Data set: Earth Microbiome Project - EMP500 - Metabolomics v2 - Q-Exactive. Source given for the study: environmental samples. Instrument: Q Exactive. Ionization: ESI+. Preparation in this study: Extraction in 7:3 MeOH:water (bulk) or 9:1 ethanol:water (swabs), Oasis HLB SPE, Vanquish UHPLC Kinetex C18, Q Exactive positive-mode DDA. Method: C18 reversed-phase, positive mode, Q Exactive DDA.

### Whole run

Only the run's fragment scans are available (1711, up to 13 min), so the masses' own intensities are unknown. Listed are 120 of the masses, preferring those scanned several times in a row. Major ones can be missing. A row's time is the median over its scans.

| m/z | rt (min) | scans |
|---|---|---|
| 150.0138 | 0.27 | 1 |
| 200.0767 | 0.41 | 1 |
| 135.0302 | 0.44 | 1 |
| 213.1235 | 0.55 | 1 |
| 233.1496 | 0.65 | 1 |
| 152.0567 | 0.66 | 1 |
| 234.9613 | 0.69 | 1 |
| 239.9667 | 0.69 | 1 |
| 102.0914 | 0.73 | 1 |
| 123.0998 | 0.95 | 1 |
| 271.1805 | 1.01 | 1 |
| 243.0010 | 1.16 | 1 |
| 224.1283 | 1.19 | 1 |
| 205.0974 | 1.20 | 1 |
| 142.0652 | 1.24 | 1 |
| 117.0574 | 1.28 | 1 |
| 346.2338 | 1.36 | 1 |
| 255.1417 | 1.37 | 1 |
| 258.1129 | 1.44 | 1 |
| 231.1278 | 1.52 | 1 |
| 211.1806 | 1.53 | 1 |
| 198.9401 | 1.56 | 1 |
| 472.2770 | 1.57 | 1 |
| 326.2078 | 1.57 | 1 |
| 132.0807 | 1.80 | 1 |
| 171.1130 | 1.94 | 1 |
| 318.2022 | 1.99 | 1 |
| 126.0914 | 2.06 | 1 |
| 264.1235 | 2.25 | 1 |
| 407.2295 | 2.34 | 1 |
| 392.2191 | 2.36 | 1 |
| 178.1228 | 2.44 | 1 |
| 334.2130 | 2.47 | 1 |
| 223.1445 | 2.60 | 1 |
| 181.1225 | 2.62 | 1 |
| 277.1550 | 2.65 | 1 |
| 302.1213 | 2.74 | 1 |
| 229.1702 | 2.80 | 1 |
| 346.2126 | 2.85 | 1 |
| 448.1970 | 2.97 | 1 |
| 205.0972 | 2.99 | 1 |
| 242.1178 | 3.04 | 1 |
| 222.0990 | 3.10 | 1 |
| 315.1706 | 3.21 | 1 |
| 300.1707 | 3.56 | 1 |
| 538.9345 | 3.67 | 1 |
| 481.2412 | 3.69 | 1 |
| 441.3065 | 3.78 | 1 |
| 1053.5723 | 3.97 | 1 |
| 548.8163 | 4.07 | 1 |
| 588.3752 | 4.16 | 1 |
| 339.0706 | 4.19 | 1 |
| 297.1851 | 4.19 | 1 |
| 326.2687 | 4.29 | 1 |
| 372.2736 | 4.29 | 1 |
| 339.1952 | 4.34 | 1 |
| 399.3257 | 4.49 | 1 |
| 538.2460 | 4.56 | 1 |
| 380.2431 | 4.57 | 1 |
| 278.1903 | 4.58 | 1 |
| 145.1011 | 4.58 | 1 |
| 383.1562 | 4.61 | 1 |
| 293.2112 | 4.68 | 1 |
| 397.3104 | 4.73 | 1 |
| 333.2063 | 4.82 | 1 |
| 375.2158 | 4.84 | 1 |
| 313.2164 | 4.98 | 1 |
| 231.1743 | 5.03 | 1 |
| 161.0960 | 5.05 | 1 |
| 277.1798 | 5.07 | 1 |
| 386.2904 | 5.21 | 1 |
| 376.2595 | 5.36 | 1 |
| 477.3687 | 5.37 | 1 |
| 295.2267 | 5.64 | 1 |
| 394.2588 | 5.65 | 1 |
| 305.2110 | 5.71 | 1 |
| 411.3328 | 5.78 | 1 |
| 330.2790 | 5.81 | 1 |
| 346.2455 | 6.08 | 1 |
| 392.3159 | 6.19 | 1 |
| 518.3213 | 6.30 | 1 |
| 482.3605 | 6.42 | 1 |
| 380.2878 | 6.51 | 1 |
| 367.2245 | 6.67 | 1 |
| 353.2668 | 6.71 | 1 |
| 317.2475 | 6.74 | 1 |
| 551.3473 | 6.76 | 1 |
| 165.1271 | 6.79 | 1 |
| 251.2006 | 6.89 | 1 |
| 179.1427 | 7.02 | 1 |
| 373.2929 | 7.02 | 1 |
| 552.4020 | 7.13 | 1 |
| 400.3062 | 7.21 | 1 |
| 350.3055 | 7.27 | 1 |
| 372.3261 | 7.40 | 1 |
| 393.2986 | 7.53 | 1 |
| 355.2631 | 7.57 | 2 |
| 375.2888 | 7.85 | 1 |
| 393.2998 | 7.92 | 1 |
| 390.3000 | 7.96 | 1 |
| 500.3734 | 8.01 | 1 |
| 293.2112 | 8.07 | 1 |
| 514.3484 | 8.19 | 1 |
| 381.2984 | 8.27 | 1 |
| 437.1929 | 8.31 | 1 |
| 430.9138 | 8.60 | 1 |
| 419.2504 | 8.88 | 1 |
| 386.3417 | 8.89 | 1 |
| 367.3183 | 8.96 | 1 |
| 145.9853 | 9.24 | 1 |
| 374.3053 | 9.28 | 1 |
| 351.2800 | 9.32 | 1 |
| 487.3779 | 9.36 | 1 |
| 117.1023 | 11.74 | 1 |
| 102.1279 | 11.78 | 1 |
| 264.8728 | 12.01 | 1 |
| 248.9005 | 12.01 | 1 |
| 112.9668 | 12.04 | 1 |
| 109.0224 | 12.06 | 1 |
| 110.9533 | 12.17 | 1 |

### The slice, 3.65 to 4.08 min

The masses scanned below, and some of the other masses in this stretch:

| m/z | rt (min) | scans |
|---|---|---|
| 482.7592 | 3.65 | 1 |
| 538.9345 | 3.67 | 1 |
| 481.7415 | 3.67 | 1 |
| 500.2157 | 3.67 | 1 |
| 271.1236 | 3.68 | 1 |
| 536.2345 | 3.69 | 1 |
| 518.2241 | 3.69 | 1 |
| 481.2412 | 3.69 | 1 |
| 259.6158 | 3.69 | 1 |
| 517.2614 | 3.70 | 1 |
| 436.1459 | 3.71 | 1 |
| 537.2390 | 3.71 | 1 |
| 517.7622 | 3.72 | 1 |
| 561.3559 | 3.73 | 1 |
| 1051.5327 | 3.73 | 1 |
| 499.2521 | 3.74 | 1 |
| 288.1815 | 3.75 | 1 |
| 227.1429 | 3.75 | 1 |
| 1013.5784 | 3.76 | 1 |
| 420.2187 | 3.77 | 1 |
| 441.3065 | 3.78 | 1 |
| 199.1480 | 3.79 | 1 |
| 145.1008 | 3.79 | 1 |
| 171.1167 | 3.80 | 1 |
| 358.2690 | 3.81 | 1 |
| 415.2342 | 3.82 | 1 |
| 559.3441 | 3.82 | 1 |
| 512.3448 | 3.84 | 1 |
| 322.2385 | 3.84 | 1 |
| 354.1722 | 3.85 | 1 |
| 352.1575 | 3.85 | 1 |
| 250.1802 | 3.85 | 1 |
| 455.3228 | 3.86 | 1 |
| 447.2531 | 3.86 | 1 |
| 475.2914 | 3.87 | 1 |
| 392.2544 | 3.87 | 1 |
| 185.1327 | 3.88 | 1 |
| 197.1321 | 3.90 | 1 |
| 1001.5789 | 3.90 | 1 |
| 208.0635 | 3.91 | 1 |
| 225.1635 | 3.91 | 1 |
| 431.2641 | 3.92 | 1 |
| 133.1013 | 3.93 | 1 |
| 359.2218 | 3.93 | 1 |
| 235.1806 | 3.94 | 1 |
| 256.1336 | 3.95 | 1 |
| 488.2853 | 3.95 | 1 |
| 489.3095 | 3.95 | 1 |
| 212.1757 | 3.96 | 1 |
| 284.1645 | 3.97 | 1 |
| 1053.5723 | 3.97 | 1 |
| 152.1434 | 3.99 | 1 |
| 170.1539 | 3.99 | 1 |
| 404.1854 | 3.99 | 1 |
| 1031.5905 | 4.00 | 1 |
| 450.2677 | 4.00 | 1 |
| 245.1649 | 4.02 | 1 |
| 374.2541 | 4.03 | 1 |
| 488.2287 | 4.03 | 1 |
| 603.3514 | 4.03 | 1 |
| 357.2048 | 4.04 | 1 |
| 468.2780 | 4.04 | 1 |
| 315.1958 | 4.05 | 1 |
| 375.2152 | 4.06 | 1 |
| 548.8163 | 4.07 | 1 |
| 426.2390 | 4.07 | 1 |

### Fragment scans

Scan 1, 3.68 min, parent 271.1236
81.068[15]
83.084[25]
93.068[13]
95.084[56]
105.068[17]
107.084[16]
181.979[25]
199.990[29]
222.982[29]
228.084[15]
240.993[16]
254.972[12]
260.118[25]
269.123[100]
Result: Tentative composition C14H20N2NaS+. This ion alone may not settle the call. Some main peaks are unassigned, so the spectrum may be mixed.

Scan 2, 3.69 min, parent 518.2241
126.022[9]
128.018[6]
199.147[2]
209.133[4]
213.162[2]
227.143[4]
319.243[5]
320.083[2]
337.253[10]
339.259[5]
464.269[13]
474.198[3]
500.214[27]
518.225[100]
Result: Losses from the precursor: H2O to 500.214.

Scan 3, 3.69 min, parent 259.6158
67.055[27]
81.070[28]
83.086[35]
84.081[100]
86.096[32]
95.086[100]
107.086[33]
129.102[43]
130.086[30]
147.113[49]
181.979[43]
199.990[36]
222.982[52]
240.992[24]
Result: No annotation.

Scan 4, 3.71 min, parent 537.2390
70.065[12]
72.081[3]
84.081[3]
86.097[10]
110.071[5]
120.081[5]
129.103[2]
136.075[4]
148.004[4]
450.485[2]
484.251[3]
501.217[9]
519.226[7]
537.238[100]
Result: Losses from the precursor: 2 H2O to 501.217. Fragments with one fitting formula: 136.075 C8H10NO+, 120.081 C8H10N+, 110.071 C5H8N3+, 86.097 C5H12N+, 84.081 C5H10N+, 72.081 C4H10N+, 70.065 C4H8N+.

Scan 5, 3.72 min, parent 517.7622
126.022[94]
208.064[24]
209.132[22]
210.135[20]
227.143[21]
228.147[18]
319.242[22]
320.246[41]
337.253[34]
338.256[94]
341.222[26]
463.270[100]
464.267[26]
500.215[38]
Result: Unknown.

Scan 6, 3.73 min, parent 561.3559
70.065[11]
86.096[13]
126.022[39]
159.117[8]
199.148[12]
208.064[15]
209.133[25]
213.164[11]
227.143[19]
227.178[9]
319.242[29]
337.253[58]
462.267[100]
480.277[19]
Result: Likely formula C28H49NO7S ([M+NH4]+, ion C28H53N2O7S+).
Fragment ions: 480.277 = C26H42NO5S+ | 462.267 = C26H40NO4S+ | 337.253 = C16H37N2O3S+ | 319.242 = C16H35N2O2S+ | 227.143 = C16H19O+ | 213.164 = C16H21+ | 208.064 = C7H14NO4S+ | 199.148 = C15H19+ | 159.117 = C12H15+ | 126.022 = C2H8NO3S+ | 86.096 = C5H12N+ | 70.065 = C4H8N+

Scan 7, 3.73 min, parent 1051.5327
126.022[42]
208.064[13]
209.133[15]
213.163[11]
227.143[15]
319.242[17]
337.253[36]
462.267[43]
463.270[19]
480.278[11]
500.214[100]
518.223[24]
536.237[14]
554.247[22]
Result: Unassigned.

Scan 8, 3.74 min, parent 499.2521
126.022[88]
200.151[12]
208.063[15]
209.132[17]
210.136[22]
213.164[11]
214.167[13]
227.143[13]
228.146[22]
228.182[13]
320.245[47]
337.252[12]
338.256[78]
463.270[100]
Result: No annotation.

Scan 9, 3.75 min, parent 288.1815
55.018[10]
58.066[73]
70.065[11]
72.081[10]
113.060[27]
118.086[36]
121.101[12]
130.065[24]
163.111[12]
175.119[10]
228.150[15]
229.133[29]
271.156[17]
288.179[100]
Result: Losses from the precursor: NH3 to 271.156. Fragments with one fitting formula: 121.101 C9H13+, 118.086 C5H12NO2+, 113.060 C6H9O2+, 72.081 C4H10N+, 70.065 C4H8N+, 58.066 C3H8N+.

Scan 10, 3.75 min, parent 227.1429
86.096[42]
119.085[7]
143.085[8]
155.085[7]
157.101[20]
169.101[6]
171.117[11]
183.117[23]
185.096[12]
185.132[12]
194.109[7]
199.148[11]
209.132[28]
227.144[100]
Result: Losses from the precursor: H2O to 209.132, CO to 199.148, C2H2O to 185.132, C3H6 to 185.096. Fragments with one fitting formula: 171.117 C13H15+, 169.101 C13H13+, 157.101 C12H13+, 155.085 C12H11+, 143.085 C11H11+, 119.085 C9H11+.

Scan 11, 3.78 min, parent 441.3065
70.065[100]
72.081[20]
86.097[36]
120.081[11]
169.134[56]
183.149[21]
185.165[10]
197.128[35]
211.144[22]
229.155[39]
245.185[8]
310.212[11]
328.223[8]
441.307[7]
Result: Likely formula C22H40N4O5 ([M+H]+, ion C22H41N4O5+).
Fragment ions: 441.307 = precursor | 328.223 = C16H30N3O4+ | 310.212 = C16H28N3O3+ | 245.185 = C12H25N2O3+ | 229.155 = C11H21N2O3+ | 211.144 = C11H19N2O2+ | 197.128 = C10H17N2O2+ | 185.165 = C10H21N2O+ | 183.149 = C10H19N2O+ | 169.134 = C9H17N2O+ | 120.081 = C8H10N+ | 86.097 = C5H12N+ | 72.081 = C4H10N+ | 70.065 = C4H8N+

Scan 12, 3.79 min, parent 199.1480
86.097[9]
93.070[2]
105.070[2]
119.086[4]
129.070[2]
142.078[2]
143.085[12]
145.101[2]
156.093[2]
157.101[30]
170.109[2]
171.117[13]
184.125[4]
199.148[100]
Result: Level 4: C15H19+.
Fragment ions: 199.148 = precursor | 184.125 = C14H16+• | 171.117 = C13H15+ | 157.101 = C12H13+ | 145.101 = C11H13+ | 143.085 = C11H11+ | 129.070 = C10H9+ | 119.086 = C9H11+ | 105.070 = C8H9+ | 93.070 = C7H9+

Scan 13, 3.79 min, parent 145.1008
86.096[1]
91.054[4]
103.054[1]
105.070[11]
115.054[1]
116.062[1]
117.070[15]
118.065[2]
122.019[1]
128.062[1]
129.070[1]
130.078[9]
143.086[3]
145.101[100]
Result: Composition C11H13+; not identified further.
Fragment ions: 145.101 = precursor | 130.078 = C10H10+• | 129.070 = C10H9+ | 117.070 = C9H9+ | 115.054 = C9H7+ | 105.070 = C8H9+ | 103.054 = C8H7+ | 91.054 = C7H7+

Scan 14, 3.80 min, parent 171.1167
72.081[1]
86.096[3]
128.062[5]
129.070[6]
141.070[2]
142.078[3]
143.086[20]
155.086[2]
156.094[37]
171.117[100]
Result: Composition C13H15+; not identified further.
Fragment ions: 171.117 = precursor | 156.094 = C12H12+• | 155.086 = C12H11+ | 143.086 = C11H11+ | 141.070 = C11H9+ | 129.070 = C10H9+ | 128.062 = C10H8+•

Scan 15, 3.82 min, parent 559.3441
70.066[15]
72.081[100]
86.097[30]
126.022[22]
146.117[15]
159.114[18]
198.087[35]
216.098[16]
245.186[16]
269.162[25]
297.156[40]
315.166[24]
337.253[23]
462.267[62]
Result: Tentative composition C25H47N6O8+. A better scan would help confirm this.
Fragment ions: 462.267 = C20H38N4O8+• | 315.166 = C13H23N4O5+ | 297.156 = C13H21N4O4+ | 269.162 = C12H21N4O3+ | 245.186 = C12H25N2O3+ | 216.098 = C8H14N3O4+ | 198.087 = C8H12N3O3+ | 159.114 = C7H15N2O2+ | 146.117 = C7H16NO2+ | 86.097 = C5H12N+ | 72.081 = C4H10N+ | 70.066 = C4H8N+

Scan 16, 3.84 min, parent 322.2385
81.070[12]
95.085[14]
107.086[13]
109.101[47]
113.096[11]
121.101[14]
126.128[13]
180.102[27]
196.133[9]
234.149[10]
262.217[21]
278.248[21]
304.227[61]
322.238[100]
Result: Tentative composition C19H32NO3+.
Fragment ions: 322.238 = precursor | 304.227 = C19H30NO2+ | 278.248 = C18H32NO+ | 262.217 = C17H28NO+ | 234.149 = C14H20NO2+ | 196.133 = C11H18NO2+ | 180.102 = C10H14NO2+ | 126.128 = C8H16N+ | 121.101 = C9H13+ | 113.096 = C7H13O+ | 109.101 = C8H13+ | 107.086 = C8H11+ | 95.085 = C7H11+ | 81.070 = C6H9+

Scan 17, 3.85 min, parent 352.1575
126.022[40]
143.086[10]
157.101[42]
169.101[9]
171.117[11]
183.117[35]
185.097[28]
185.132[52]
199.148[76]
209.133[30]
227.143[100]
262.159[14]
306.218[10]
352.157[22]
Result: Tentative composition C18H26NO4S+.
Fragment ions: 352.157 = precursor | 227.143 = C16H19O+ | 209.133 = C16H17+ | 199.148 = C15H19+ | 185.132 = C14H17+ | 185.097 = C13H13O+ | 183.117 = C14H15+ | 171.117 = C13H15+ | 169.101 = C13H13+ | 157.101 = C12H13+ | 143.086 = C11H11+ | 126.022 = C2H8NO3S+

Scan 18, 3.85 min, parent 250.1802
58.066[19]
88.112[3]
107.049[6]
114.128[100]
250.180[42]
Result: Likely formula C15H23NO2 ([M+H]+, ion C15H24NO2+).
Fragment ions: 250.180 = precursor | 114.128 = C7H16N+ | 107.049 = C7H7O+ | 58.066 = C3H8N+

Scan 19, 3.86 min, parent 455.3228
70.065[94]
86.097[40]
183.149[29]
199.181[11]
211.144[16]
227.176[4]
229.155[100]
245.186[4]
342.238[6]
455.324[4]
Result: Likely formula C23H42N4O5 ([M+H]+, ion C23H43N4O5+).
Fragment ions: 455.324 = precursor | 342.238 = C17H32N3O4+ | 245.186 = C12H25N2O3+ | 229.155 = C11H21N2O3+ | 227.176 = C12H23N2O2+ | 211.144 = C11H19N2O2+ | 199.181 = C11H23N2O+ | 183.149 = C10H19N2O+ | 86.097 = C5H12N+ | 70.065 = C4H8N+

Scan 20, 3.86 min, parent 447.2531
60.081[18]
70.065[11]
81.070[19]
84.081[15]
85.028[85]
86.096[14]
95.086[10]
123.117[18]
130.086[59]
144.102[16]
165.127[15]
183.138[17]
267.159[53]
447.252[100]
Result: Fragments with one fitting formula: 165.127 C11H17O+, 144.102 C7H14NO2+, 130.086 C6H12NO2+, 123.117 C9H15+, 95.086 C7H11+, 86.096 C5H12N+, 85.028 C4H5O2+, 84.081 C5H10N+, 81.070 C6H9+, 70.065 C4H8N+, 60.081 C3H10N+.

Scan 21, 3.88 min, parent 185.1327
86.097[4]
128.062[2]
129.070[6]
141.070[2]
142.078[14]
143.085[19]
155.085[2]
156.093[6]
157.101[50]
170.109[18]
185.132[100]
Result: Composition C14H17+; not identified further.
Fragment ions: 185.132 = precursor | 170.109 = C13H14+• | 157.101 = C12H13+ | 156.093 = C12H12+• | 155.085 = C12H11+ | 143.085 = C11H11+ | 142.078 = C11H10+• | 129.070 = C10H9+

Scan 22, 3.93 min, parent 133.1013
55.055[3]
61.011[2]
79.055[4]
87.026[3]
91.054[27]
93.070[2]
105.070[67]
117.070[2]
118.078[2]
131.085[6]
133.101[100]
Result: Composition C10H13+; not identified further.
Fragment ions: 133.101 = precursor | 105.070 = C8H9+ | 91.054 = C7H7+ | 79.055 = C6H7+ | 55.055 = C4H7+

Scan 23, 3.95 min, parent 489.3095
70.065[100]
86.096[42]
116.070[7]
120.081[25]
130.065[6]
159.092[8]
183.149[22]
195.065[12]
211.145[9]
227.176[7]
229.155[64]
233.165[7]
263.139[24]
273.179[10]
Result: Fragments with one fitting formula: 159.092 C10H11N2+, 130.065 C9H8N+, 120.081 C8H10N+, 116.070 C5H10NO2+, 86.096 C5H12N+, 70.065 C4H8N+.

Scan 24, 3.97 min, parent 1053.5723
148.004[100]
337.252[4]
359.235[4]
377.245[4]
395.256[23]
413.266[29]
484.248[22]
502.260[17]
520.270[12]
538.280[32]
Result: Composition C52H90N2NaO14S2+; not identified further. Likely class: Steroids and steroid derivatives.
Fragment ions: 484.248 = C31H34NO4+

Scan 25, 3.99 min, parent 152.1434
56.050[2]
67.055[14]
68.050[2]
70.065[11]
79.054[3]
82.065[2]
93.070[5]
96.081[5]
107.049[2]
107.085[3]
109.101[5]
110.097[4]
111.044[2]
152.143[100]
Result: Composition C10H18N+; not identified further.
Fragment ions: 152.143 = precursor | 110.097 = C7H12N+ | 109.101 = C8H13+ | 107.085 = C8H11+ | 96.081 = C6H10N+ | 93.070 = C7H9+ | 82.065 = C5H8N+ | 79.054 = C6H7+ | 70.065 = C4H8N+ | 68.050 = C4H6N+ | 67.055 = C5H7+ | 56.050 = C3H6N+

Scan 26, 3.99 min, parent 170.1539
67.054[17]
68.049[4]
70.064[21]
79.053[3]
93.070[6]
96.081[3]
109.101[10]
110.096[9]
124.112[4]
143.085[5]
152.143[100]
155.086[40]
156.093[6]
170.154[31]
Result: Likely formula C10H19NO ([M+H]+, ion C10H20NO+).
Fragment ions: 170.154 = precursor | 152.143 = C10H18N+ | 110.096 = C7H12N+ | 109.101 = C8H13+ | 93.070 = C7H9+ | 70.064 = C4H8N+ | 67.054 = C5H7+

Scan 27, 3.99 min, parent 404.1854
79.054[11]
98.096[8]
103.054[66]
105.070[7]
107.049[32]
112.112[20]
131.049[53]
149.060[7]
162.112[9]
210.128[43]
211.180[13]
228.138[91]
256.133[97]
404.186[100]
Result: Likely formula C25H25NO4 ([M+H]+, ion C25H26NO4+).
Fragment ions: 404.186 = precursor | 256.133 = C16H18NO2+ | 228.138 = C15H18NO+ | 210.128 = C15H16N+ | 162.112 = C7H16NO3+ | 149.060 = C9H9O2+ | 131.049 = C9H7O+ | 112.112 = C7H14N+ | 107.049 = C7H7O+ | 105.070 = C8H9+ | 103.054 = C8H7+ | 98.096 = C6H12N+ | 79.054 = C6H7+

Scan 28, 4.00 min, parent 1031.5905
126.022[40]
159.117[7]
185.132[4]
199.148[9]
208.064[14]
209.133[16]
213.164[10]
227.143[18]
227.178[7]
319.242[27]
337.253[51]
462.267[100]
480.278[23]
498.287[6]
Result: Composition C52H91N2O14S2+; not identified further. Likely class: Steroids and steroid derivatives.
Fragment ions: 480.278 = C26H42NO5S+ | 462.267 = C26H40NO4S+ | 227.143 = C16H19O+ | 213.164 = C16H21+ | 208.064 = C7H14NO4S+ | 199.148 = C15H19+ | 185.132 = C14H17+ | 159.117 = C12H15+ | 126.022 = C2H8NO3S+

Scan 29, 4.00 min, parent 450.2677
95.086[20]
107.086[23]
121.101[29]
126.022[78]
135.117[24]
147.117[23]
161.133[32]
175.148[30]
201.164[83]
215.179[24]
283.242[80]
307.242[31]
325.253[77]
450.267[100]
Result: Composition C25H40NO4S+; not identified further. Likely class: Steroids and steroid derivatives.
Fragment ions: 450.267 = precursor | 325.253 = C23H33O+ | 307.242 = C23H31+ | 283.242 = C21H31+ | 215.179 = C16H23+ | 201.164 = C15H21+ | 175.148 = C13H19+ | 161.133 = C12H17+ | 147.117 = C11H15+ | 135.117 = C10H15+ | 126.022 = C2H8NO3S+ | 121.101 = C9H13+ | 107.086 = C8H11+ | 95.086 = C7H11+

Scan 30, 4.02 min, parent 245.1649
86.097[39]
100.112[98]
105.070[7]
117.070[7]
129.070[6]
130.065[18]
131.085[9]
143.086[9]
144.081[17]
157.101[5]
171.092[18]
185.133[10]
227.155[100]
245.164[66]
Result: Composition C15H21N2O+; not identified further.
Fragment ions: 245.164 = precursor | 227.155 = C15H19N2+ | 185.133 = C14H17+ | 171.092 = C11H11N2+ | 157.101 = C12H13+ | 144.081 = C10H10N+ | 143.086 = C11H11+ | 131.085 = C10H11+ | 130.065 = C9H8N+ | 129.070 = C10H9+ | 117.070 = C9H9+ | 105.070 = C8H9+ | 100.112 = C6H14N+ | 86.097 = C5H12N+

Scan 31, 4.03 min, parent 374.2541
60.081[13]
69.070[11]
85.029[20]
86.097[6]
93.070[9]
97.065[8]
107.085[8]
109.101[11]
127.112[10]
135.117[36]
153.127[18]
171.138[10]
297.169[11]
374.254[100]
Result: [M+H]+ of CAR 12:1;O2, C19H35NO6 (rule-based lipid annotation).
Fragment ions: 374.254 = precursor | 297.169 = C16H25O5+ | 171.138 = C10H19O2+ | 153.127 = C10H17O+ | 135.117 = C10H15+ | 127.112 = C8H15O+ | 109.101 = C8H13+ | 107.085 = C8H11+ | 97.065 = C6H9O+ | 93.070 = C7H9+ | 86.097 = C5H12N+ | 85.029 = C4H5O2+ | 69.070 = C5H9+ | 60.081 = C3H10N+

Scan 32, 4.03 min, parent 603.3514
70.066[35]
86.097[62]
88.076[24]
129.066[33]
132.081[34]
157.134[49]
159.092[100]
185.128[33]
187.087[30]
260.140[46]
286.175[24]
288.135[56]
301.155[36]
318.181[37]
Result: Fragments with one fitting formula: 159.092 C10H11N2+, 157.134 C8H17N2O+, 132.081 C9H10N+, 129.066 C5H9N2O2+, 88.076 C4H10NO+, 86.097 C5H12N+, 70.066 C4H8N+.

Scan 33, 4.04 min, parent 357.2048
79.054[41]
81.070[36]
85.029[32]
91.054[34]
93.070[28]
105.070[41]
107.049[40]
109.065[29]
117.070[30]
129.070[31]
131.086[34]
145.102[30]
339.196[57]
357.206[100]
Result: Fragments with one fitting formula: 131.086 C10H11+, 129.070 C10H9+, 117.070 C9H9+, 109.065 C7H9O+, 107.049 C7H7O+, 105.070 C8H9+, 93.070 C7H9+, 91.054 C7H7+, 85.029 C4H5O2+, 81.070 C6H9+, 79.054 C6H7+.

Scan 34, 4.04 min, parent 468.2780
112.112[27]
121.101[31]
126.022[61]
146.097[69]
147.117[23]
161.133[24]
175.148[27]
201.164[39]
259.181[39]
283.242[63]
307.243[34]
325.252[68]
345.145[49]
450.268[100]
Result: Likely CC(CC(=O)NCCS(=O)(=O)O)C1CCC2C3C(O)CC4CC(O)CCC4(C)C3CCC12C or a close isomer (C25H43NO6S, [M+H-H2O]+). Likely class: Steroids and steroid derivatives.
Structure candidates for C25H43NO6S [M+H-H2O]+, most likely first: CC(CC(=O)NCCS(=O)(=O)O)C1CCC2C3C(O)CC4CC(O)CCC4(C)C3CCC12C 0.20 | other 0.80
Fragment ions: 450.268 = C25H40NO4S+ | 325.252 = C23H33O+ | 307.243 = C23H31+ | 283.242 = C21H31+ | 201.164 = C15H21+ | 175.148 = C13H19+ | 161.133 = C12H17+ | 147.117 = C11H15+ | 146.097 = C10H12N+ | 126.022 = C2H8NO3S+ | 121.101 = C9H13+ | 112.112 = C7H14N+

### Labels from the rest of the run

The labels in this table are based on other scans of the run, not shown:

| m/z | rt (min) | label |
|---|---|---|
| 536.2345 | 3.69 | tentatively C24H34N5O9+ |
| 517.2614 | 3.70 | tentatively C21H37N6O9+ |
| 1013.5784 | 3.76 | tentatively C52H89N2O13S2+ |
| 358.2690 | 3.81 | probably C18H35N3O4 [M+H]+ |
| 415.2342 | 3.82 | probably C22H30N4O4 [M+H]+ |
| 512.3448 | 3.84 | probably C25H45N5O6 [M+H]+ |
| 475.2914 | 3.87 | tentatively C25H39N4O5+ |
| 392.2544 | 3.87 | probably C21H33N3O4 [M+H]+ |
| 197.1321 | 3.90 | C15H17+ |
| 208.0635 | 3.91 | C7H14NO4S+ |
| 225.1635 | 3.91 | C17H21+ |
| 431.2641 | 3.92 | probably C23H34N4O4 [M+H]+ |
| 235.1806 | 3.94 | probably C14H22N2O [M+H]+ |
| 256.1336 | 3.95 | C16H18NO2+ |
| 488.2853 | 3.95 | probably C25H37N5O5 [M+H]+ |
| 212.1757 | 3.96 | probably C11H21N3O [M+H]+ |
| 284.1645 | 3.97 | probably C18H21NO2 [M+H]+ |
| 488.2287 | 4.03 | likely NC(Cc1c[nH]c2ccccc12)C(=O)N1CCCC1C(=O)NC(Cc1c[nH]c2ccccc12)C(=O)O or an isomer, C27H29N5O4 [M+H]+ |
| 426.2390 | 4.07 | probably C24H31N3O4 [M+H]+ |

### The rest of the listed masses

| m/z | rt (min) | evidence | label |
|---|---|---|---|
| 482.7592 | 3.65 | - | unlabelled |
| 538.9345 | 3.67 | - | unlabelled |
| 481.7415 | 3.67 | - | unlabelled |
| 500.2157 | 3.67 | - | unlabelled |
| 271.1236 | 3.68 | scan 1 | tentatively C14H20N2NaS+ (the spectrum may be mixed) |
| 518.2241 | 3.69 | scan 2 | unlabelled |
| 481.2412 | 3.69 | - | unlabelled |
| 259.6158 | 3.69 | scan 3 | unlabelled |
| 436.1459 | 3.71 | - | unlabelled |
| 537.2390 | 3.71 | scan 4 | unlabelled |
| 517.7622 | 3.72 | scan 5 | unlabelled |
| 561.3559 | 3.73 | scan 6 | probably C28H49NO7S [M+NH4]+ |
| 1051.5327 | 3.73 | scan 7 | unlabelled |
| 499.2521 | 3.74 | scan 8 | unlabelled |
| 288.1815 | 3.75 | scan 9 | unlabelled |
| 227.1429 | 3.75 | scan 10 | unlabelled |
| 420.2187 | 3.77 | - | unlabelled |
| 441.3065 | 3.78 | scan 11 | probably C22H40N4O5 [M+H]+ |
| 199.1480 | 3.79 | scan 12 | C15H19+ |
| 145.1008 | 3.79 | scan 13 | C11H13+ |
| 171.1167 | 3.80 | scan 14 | C13H15+ |
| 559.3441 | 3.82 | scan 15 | tentatively C25H47N6O8+ |
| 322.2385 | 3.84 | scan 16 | tentatively C19H32NO3+ |
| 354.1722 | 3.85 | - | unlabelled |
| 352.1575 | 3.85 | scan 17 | tentatively C18H26NO4S+ |
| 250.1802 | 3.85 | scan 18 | probably C15H23NO2 [M+H]+ |
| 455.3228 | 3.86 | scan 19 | probably C23H42N4O5 [M+H]+ |
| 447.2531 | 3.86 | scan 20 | unlabelled |
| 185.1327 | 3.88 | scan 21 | C14H17+ |
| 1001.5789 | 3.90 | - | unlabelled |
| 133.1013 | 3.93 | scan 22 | C10H13+ |
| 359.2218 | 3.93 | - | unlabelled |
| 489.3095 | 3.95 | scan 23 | unlabelled |
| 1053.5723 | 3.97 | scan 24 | C52H90N2NaO14S2+ |
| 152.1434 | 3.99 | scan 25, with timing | probably [M+H-H2O]+ of the molecule that gives 170.1539 (C10H19NO) |
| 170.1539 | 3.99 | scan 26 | probably C10H19NO [M+H]+ |
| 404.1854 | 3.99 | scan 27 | probably C25H25NO4 [M+H]+ |
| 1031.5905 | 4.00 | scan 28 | C52H91N2O14S2+ |
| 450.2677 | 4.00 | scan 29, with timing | probably [M+H-2H2O]+ of the molecule that gives 468.2780 (C25H43NO6S) |
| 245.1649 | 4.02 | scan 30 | C15H21N2O+ |
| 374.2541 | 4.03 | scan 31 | CAR 12:1;O2, C19H35NO6 [M+H]+ |
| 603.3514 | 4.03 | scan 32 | unlabelled |
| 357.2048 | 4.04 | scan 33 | unlabelled |
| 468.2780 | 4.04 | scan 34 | likely CC(CC(=O)NCCS(=O)(=O)O)C1CCC2C3C(O)CC4CC(O)CCC4(C)C3CCC12C or an isomer, C25H43NO6S [M+H-H2O]+ |
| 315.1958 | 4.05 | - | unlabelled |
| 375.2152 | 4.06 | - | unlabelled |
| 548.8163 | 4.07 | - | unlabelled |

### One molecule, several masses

- At 3.99 min, 2 masses probably come from one molecule, C10H19NO: 170.1539 [M+H]+ and 152.1434 [M+H-H2O]+.
- At 4.04 min, 2 masses probably come from one molecule, likely CC(CC(=O)NCCS(=O)(=O)O)C1CCC2C3C(O)CC4CC(O)CCC4(C)C3CCC12C or an isomer (C25H43NO6S): 468.2780 [M+H-H2O]+ and 450.2677 [M+H-2H2O]+.